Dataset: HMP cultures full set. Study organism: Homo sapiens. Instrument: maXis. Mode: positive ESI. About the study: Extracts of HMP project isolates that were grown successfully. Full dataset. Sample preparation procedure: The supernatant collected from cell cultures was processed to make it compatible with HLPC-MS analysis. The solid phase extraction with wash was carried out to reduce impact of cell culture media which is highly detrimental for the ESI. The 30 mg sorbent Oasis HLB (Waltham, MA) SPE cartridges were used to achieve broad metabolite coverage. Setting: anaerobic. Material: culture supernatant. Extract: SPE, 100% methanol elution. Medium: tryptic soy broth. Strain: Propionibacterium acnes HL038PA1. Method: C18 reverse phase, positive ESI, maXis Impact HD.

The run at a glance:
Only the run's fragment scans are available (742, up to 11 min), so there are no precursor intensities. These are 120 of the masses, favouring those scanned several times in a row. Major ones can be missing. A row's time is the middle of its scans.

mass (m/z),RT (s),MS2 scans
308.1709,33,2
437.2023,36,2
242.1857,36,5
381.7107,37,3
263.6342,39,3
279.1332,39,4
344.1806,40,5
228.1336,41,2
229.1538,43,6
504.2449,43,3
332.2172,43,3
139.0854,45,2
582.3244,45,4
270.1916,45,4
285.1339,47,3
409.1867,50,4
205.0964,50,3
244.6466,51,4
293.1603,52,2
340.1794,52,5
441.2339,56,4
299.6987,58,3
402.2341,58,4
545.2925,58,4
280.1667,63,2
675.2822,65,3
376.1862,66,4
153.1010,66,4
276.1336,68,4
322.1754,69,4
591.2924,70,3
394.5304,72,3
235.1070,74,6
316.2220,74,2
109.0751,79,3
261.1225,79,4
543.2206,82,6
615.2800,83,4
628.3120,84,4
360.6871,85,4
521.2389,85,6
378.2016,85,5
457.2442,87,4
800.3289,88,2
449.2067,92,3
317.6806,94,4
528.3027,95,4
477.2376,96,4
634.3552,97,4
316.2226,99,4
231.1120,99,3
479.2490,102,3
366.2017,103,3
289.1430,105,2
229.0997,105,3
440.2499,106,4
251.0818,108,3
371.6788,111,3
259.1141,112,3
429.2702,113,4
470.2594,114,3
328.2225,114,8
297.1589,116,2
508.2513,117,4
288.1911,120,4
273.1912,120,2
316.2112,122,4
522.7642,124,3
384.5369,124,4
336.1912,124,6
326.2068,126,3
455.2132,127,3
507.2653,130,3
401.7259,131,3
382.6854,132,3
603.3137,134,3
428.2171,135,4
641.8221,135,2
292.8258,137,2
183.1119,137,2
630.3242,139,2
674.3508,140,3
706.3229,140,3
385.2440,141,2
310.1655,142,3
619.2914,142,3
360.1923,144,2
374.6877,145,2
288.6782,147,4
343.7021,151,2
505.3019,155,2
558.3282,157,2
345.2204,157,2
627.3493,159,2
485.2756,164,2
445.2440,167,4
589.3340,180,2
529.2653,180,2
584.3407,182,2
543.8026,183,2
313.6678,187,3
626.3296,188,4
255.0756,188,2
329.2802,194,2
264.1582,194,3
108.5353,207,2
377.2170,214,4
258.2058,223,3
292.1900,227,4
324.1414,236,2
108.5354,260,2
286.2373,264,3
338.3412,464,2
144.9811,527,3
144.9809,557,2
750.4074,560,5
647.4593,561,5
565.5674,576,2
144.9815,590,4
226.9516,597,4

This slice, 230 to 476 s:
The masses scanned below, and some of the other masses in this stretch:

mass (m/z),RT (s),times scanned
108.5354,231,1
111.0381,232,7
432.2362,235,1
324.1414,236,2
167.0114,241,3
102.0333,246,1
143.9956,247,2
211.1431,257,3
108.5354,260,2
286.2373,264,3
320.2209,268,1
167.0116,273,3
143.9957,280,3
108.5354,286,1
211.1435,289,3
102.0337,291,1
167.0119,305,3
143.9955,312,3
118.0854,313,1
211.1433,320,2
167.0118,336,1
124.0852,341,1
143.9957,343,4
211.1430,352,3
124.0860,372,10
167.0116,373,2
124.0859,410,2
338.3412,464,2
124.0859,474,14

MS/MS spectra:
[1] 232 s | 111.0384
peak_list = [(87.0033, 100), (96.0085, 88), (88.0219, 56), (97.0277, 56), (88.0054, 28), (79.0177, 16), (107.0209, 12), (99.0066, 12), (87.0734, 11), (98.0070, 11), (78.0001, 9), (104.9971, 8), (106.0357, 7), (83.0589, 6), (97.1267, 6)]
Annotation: Not annotated.

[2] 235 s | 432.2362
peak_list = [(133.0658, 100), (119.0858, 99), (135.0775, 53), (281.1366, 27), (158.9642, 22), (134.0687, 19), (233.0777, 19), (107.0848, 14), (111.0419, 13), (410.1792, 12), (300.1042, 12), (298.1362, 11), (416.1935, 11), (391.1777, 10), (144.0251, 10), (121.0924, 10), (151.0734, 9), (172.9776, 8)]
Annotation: Tentative composition C24H34NO6+.

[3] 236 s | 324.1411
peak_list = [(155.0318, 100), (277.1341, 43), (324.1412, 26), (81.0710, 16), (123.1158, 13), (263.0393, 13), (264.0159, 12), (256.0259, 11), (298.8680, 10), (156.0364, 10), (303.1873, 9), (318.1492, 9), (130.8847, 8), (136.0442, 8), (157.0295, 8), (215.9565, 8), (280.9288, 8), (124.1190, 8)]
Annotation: Likely formula C14H23NO6 ([M+Na]+, ion C14H23NNaO6+). Class: Fatty Acyls. This scan alone may not settle the call.
Peak assignments:
- 324.1412 C14H23NNaO6+ precursor
- 155.0318 C5H8NaO4+ loss of C9H15NO2
- 123.1158 C9H15+

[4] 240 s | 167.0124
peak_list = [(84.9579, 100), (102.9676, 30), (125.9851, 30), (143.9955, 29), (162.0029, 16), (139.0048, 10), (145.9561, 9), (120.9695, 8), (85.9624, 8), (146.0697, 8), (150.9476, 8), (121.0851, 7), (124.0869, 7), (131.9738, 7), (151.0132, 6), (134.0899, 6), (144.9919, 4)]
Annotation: Likely inorganic or metal-containing ion.

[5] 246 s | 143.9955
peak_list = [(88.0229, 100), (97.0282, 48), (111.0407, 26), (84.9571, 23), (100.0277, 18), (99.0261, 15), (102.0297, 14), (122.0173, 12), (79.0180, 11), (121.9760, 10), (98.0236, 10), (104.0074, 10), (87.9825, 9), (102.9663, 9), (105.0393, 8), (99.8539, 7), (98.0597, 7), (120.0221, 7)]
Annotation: Fragments with one fitting formula: 79.0180 C5H3O+.

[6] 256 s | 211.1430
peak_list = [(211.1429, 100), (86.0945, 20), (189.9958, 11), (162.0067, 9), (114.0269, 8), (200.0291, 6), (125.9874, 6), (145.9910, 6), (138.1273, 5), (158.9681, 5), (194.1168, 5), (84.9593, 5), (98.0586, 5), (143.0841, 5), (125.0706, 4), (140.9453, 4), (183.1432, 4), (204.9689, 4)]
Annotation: Tentative composition C11H19N2O2+.

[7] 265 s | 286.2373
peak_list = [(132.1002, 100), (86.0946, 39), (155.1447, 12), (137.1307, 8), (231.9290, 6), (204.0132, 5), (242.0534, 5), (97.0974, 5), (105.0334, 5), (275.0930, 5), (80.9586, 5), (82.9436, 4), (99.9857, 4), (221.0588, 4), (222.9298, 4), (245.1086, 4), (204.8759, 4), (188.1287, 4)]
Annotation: Composition C16H32NO3+; not identified further. This scan alone may not settle the call. Some main peaks are unassigned, so the spectrum may be mixed.

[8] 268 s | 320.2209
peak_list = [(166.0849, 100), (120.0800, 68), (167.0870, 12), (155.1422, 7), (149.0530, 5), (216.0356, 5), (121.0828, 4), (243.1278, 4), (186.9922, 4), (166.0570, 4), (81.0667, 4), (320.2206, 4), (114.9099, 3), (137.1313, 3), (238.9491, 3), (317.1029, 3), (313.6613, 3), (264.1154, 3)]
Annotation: [M+H]+ of C19H29NO3; a weak lead is Phe-C10:0, CCCCCCCCCC(=O)NC(Cc1ccccc1)C(=O)O or something close to it. Class: Carboxylic acids and derivatives. This scan alone may not settle the call.
Candidates for C19H29NO3 [M+H]+, with the chance of each:
- Phe-C10:0, CCCCCCCCCC(=O)NC(Cc1ccccc1)C(=O)O 39%
- 2-(3,7-dimethyloctanoylamino)-3-phenylpropanoic acid, CC(C)CCCC(C)CC(=O)NC(Cc1ccccc1)C(=O)O 3%
- other 58%
Peak assignments:
- 320.2206 C19H30NO3+ precursor
- 166.0849 C9H12NO2+ loss of C10H18O
- 155.1422 C10H19O+ loss of C9H11NO2
- 120.0800 C8H10N+

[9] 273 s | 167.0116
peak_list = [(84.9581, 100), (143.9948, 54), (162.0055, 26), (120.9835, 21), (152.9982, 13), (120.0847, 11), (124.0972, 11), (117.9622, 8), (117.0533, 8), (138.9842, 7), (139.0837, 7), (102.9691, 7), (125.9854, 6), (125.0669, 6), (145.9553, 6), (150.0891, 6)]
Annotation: Likely inorganic or metal-containing ion.

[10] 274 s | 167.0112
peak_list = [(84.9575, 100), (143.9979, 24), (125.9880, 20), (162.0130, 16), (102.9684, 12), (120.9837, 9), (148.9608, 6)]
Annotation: Likely inorganic or metal-containing ion.

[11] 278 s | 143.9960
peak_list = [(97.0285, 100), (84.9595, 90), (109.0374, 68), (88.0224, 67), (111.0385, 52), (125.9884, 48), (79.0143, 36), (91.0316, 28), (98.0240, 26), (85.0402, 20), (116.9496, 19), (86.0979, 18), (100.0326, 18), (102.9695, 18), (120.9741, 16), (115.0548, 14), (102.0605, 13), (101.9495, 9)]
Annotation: No annotation.

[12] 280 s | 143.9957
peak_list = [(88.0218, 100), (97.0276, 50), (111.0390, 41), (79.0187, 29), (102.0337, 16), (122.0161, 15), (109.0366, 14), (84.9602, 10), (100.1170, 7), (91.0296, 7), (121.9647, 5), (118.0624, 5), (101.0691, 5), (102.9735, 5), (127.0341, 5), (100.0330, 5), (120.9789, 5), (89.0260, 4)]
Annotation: No annotation.

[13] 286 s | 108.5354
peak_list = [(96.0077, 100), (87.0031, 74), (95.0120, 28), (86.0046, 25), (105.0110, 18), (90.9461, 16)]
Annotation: Unknown.

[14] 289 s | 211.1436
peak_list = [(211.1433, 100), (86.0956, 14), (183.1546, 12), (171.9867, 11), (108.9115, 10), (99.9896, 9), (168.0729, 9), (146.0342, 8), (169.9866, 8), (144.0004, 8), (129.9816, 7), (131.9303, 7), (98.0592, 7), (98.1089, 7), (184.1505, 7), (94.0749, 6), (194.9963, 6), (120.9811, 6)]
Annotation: Tentative composition C11H19N2O2+.

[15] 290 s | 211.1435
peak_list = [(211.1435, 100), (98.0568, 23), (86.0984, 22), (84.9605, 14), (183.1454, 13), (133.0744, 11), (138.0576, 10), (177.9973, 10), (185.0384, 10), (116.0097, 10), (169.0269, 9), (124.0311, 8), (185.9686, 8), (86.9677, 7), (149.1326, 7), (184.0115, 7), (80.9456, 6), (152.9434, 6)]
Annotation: Tentative composition C11H19N2O2+.

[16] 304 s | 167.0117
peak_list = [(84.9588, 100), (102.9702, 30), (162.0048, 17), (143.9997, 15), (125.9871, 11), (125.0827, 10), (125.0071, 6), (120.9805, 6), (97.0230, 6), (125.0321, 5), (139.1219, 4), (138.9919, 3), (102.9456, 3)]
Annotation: Likely inorganic or metal-containing ion.

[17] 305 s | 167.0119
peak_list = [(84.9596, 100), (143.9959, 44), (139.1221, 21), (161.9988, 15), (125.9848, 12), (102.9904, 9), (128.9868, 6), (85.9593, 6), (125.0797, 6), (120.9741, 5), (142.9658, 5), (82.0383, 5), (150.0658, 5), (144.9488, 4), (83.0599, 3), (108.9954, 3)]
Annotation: Likely inorganic or metal-containing ion.

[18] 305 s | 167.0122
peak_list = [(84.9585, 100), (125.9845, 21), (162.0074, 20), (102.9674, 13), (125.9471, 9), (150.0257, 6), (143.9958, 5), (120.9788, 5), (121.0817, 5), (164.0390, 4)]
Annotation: Likely inorganic or metal-containing ion.

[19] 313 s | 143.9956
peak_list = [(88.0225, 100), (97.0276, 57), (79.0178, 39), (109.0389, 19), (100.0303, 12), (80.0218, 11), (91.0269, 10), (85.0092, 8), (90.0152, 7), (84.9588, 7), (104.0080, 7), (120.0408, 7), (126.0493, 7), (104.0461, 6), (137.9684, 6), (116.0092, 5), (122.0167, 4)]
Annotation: Fragments with one fitting formula: 79.0178 C5H3O+.

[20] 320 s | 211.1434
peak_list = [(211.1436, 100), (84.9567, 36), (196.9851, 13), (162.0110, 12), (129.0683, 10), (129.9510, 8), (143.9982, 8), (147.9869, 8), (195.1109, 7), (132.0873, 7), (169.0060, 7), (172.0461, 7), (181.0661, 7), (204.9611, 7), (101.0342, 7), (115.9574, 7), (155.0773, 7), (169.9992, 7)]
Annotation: Tentative composition C11H19N2O2+.

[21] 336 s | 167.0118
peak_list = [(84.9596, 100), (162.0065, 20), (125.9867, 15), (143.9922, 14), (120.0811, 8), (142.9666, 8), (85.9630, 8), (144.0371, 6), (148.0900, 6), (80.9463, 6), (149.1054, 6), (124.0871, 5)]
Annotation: Likely inorganic or metal-containing ion.

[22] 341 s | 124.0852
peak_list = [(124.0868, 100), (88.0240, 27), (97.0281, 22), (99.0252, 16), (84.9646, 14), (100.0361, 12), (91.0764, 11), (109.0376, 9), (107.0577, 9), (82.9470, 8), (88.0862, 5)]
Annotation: Losses from the precursor: NH3 to 107.0577. Fragments with one fitting formula: 88.0862 C3H10N3+.

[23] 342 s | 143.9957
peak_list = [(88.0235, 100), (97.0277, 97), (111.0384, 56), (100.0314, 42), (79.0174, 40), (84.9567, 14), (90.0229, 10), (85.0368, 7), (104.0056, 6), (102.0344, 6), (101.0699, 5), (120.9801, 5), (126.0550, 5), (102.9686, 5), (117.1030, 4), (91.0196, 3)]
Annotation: Fragments with one fitting formula: 79.0174 C5H3O+.

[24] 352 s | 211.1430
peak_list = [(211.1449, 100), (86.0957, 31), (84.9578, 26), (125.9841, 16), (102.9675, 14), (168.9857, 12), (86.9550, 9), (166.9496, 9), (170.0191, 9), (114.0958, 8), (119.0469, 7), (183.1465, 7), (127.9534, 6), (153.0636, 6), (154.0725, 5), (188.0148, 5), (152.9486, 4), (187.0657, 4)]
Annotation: Composition C11H19N2O2+; not identified further. This scan alone may not settle the call.

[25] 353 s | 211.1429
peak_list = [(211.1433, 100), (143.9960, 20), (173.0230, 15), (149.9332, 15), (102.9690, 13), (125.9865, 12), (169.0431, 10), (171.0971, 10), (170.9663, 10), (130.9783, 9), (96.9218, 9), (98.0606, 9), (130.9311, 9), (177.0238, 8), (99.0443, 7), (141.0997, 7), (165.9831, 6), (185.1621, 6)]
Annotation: Tentative composition C11H19N2O2+. This scan alone may not settle the call.

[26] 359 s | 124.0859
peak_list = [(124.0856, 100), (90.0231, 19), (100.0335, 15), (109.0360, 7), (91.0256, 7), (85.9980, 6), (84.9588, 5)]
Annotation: Tentative composition C6H10N3+. This scan alone may not settle the call.

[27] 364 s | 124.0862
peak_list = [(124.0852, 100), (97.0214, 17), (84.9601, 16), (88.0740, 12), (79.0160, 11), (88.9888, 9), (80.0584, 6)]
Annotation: Composition C6H10N3+; not identified further. This scan alone may not settle the call.

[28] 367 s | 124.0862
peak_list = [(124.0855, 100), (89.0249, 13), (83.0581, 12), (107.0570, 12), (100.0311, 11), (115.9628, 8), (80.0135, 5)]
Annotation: Composition C6H10N3+; not identified further. This scan alone may not settle the call.

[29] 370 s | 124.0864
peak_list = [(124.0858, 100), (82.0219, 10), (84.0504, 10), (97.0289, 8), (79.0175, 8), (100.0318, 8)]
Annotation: Tentative composition C6H10N3+. This scan alone may not settle the call.

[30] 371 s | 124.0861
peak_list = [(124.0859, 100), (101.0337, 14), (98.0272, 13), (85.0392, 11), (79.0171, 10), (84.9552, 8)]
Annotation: Tentative composition C6H10N3+. This scan alone may not settle the call.

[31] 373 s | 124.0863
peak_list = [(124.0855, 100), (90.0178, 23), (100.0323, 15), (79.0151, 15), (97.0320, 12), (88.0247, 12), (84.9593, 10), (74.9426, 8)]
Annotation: Tentative composition C6H10N3+. This scan alone may not settle the call.

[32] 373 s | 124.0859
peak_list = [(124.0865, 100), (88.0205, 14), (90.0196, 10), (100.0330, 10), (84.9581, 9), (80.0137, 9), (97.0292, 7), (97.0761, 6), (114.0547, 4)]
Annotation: Composition C6H10N3+; not identified further. This scan alone may not settle the call.

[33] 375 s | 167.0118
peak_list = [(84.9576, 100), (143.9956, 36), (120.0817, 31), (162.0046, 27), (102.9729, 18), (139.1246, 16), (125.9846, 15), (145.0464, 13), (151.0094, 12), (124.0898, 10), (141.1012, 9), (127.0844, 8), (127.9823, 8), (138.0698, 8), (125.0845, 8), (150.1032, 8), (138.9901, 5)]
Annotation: Likely inorganic or metal-containing ion. This scan alone may not settle the call.

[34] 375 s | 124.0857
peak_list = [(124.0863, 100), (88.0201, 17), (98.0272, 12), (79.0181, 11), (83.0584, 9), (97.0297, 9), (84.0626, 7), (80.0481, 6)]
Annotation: Tentative composition C6H10N3+.

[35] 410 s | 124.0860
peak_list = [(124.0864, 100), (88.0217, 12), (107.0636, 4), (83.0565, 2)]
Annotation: Tentative composition C6H10N3+.

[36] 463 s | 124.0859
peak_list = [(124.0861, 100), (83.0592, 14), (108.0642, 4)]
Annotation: Composition C6H10N3+; not identified further. This scan alone may not settle the call.
Peak assignments:
- 124.0861 C6H10N3+ precursor
- 83.0592 C4H7N2+ loss of C2H3N

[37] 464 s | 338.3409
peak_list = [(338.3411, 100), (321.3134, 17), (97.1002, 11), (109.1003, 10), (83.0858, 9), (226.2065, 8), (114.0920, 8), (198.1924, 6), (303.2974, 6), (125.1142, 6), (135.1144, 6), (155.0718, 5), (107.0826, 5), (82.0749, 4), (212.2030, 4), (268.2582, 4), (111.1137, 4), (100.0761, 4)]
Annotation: Likely the lipid FA 22:1 amide (C22H43NO, [M+H]+).

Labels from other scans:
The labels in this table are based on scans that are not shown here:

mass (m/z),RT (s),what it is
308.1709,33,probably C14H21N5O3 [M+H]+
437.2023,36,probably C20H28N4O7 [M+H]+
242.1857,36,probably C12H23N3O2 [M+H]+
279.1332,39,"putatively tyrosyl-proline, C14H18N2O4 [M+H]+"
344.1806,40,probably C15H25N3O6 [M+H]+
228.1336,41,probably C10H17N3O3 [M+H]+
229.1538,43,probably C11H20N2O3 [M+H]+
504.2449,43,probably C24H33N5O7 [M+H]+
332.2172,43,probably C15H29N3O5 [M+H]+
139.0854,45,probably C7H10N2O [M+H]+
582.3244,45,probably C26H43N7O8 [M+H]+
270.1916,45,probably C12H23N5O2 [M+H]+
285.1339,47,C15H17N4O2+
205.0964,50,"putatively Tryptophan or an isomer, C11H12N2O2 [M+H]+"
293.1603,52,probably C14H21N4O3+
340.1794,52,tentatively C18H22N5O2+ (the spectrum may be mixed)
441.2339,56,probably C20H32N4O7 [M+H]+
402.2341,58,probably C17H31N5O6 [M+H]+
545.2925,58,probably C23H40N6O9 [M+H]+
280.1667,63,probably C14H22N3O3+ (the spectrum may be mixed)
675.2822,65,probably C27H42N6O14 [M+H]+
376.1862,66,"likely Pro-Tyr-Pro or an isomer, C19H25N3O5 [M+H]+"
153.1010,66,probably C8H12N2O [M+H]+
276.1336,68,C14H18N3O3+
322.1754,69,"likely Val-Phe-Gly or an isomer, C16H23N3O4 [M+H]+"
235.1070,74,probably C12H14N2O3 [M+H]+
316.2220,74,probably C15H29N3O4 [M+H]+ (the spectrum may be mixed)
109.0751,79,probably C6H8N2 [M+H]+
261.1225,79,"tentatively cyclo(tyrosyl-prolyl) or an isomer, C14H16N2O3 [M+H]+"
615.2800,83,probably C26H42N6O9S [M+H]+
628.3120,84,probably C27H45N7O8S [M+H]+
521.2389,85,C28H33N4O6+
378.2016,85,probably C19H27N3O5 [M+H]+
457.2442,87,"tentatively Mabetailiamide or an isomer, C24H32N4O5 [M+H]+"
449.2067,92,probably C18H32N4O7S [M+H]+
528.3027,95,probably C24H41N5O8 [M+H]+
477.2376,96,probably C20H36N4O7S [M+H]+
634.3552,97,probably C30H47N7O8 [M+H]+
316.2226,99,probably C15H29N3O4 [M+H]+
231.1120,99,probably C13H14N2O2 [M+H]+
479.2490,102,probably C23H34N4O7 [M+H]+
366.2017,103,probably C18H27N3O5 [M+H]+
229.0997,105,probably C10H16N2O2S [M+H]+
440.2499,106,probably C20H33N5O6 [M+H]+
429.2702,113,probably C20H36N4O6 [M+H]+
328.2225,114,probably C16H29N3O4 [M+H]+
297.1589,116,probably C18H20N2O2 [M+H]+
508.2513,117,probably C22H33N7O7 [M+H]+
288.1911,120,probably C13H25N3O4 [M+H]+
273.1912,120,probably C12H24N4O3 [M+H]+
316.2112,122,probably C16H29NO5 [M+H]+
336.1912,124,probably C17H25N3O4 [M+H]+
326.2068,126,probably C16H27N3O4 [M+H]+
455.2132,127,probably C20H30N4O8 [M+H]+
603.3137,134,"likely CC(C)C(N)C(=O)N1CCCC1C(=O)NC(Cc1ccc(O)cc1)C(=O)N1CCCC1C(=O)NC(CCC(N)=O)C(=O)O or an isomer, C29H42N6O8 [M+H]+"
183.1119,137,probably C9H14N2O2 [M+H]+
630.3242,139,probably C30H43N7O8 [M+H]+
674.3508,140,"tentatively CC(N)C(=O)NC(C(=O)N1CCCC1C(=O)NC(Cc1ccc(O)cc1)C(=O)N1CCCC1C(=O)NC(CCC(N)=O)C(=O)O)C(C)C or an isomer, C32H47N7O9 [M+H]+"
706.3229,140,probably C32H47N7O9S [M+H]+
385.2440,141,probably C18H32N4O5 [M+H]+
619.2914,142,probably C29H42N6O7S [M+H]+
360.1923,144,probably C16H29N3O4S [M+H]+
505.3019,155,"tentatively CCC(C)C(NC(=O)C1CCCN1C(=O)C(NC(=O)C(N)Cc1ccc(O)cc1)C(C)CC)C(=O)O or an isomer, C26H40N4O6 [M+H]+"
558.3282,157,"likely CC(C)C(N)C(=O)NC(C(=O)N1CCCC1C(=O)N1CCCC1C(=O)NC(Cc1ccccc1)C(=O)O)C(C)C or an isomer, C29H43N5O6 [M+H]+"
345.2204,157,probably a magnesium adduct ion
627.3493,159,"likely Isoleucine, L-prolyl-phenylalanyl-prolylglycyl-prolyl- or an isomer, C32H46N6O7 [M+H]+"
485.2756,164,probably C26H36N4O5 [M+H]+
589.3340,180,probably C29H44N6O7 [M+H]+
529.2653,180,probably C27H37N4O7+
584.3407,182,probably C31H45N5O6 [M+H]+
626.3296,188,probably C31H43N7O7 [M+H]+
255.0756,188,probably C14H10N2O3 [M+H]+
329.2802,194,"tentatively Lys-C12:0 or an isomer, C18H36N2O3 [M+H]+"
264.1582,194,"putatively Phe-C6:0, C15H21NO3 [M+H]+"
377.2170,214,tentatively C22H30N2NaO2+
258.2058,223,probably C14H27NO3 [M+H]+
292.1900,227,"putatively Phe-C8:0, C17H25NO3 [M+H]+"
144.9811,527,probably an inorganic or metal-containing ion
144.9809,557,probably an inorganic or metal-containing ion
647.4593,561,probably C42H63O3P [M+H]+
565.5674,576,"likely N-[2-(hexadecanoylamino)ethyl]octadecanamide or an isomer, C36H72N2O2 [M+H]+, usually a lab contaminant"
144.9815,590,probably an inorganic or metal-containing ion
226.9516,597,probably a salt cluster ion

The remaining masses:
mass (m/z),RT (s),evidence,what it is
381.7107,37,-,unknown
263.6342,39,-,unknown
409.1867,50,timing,probably [2M+H]+ of the molecule that gives 205.0964 (putatively Tryptophan or an isomer)
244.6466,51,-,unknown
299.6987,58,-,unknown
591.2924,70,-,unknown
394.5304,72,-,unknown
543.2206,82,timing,probably [2M+Na]+ of the molecule that gives 261.1225 (tentatively cyclo(tyrosyl-prolyl) or an isomer)
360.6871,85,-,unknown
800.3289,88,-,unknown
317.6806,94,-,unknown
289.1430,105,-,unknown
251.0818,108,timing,probably [M+Na]+ of the molecule that gives 229.0997 (C10H16N2O2S)
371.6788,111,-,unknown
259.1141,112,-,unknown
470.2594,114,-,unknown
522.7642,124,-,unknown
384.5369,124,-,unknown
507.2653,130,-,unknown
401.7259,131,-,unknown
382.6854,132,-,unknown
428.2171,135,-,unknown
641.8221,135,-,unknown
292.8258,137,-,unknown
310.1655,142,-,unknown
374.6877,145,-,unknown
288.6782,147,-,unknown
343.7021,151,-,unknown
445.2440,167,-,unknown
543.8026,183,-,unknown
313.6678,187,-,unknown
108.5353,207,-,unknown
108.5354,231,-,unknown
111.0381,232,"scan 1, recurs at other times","unknown (perhaps background, or a peak's tail)"
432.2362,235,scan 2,tentatively C24H34NO6+
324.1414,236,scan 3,probably C14H23NO6 [M+Na]+
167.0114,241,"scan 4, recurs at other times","probably an inorganic or metal-containing ion (perhaps background, or a peak's tail)"
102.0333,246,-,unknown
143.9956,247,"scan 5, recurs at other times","unknown (perhaps background, or a peak's tail)"
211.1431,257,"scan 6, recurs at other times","tentatively C11H19N2O2+ (perhaps background, or a peak's tail)"
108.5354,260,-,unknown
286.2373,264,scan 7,probably C16H32NO3+ (the spectrum may be mixed)
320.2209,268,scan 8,"tentatively Phe-C10:0 or an isomer, C19H29NO3 [M+H]+"
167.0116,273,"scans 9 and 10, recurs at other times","probably an inorganic or metal-containing ion (perhaps background, or a peak's tail)"
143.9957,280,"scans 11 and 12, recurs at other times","unknown (perhaps background, or a peak's tail)"
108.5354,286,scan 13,unknown
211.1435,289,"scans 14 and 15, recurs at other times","tentatively C11H19N2O2+ (perhaps background, or a peak's tail)"
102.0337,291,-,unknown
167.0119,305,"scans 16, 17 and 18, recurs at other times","probably an inorganic or metal-containing ion (perhaps background, or a peak's tail)"
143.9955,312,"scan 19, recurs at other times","unknown (perhaps background, or a peak's tail)"
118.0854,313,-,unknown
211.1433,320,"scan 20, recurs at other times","tentatively C11H19N2O2+ (perhaps background, or a peak's tail)"
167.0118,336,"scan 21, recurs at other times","probably an inorganic or metal-containing ion (perhaps background, or a peak's tail)"
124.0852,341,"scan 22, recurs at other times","unknown (perhaps background, or a peak's tail)"
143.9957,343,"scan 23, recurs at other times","unknown (perhaps background, or a peak's tail)"
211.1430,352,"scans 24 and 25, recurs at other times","probably C11H19N2O2+ (perhaps background, or a peak's tail)"
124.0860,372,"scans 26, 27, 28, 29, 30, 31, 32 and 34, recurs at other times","tentatively C6H10N3+ (perhaps background, or a peak's tail)"
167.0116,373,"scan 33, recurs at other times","probably an inorganic or metal-containing ion (perhaps background, or a peak's tail)"
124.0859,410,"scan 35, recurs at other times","tentatively C6H10N3+ (perhaps background, or a peak's tail)"
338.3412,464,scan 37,"likely FA 22:1 amide, C22H43NO [M+H]+, usually a lab contaminant"
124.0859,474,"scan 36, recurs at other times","probably C6H10N3+ (perhaps background, or a peak's tail)"
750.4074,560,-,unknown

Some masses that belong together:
- At 50 s, 2 masses probably come from one molecule, putatively Tryptophan or an isomer (C11H12N2O2): 205.0964 [M+H]+ and 409.1867 [2M+H]+.
- At 79 s, 2 masses probably come from one molecule, tentatively cyclo(tyrosyl-prolyl) or an isomer (C14H16N2O3): 261.1225 [M+H]+ and 543.2206 [2M+Na]+.
- At 105 s, 2 masses probably come from one molecule, C10H16N2O2S: 229.0997 [M+H]+ and 251.0818 [M+Na]+.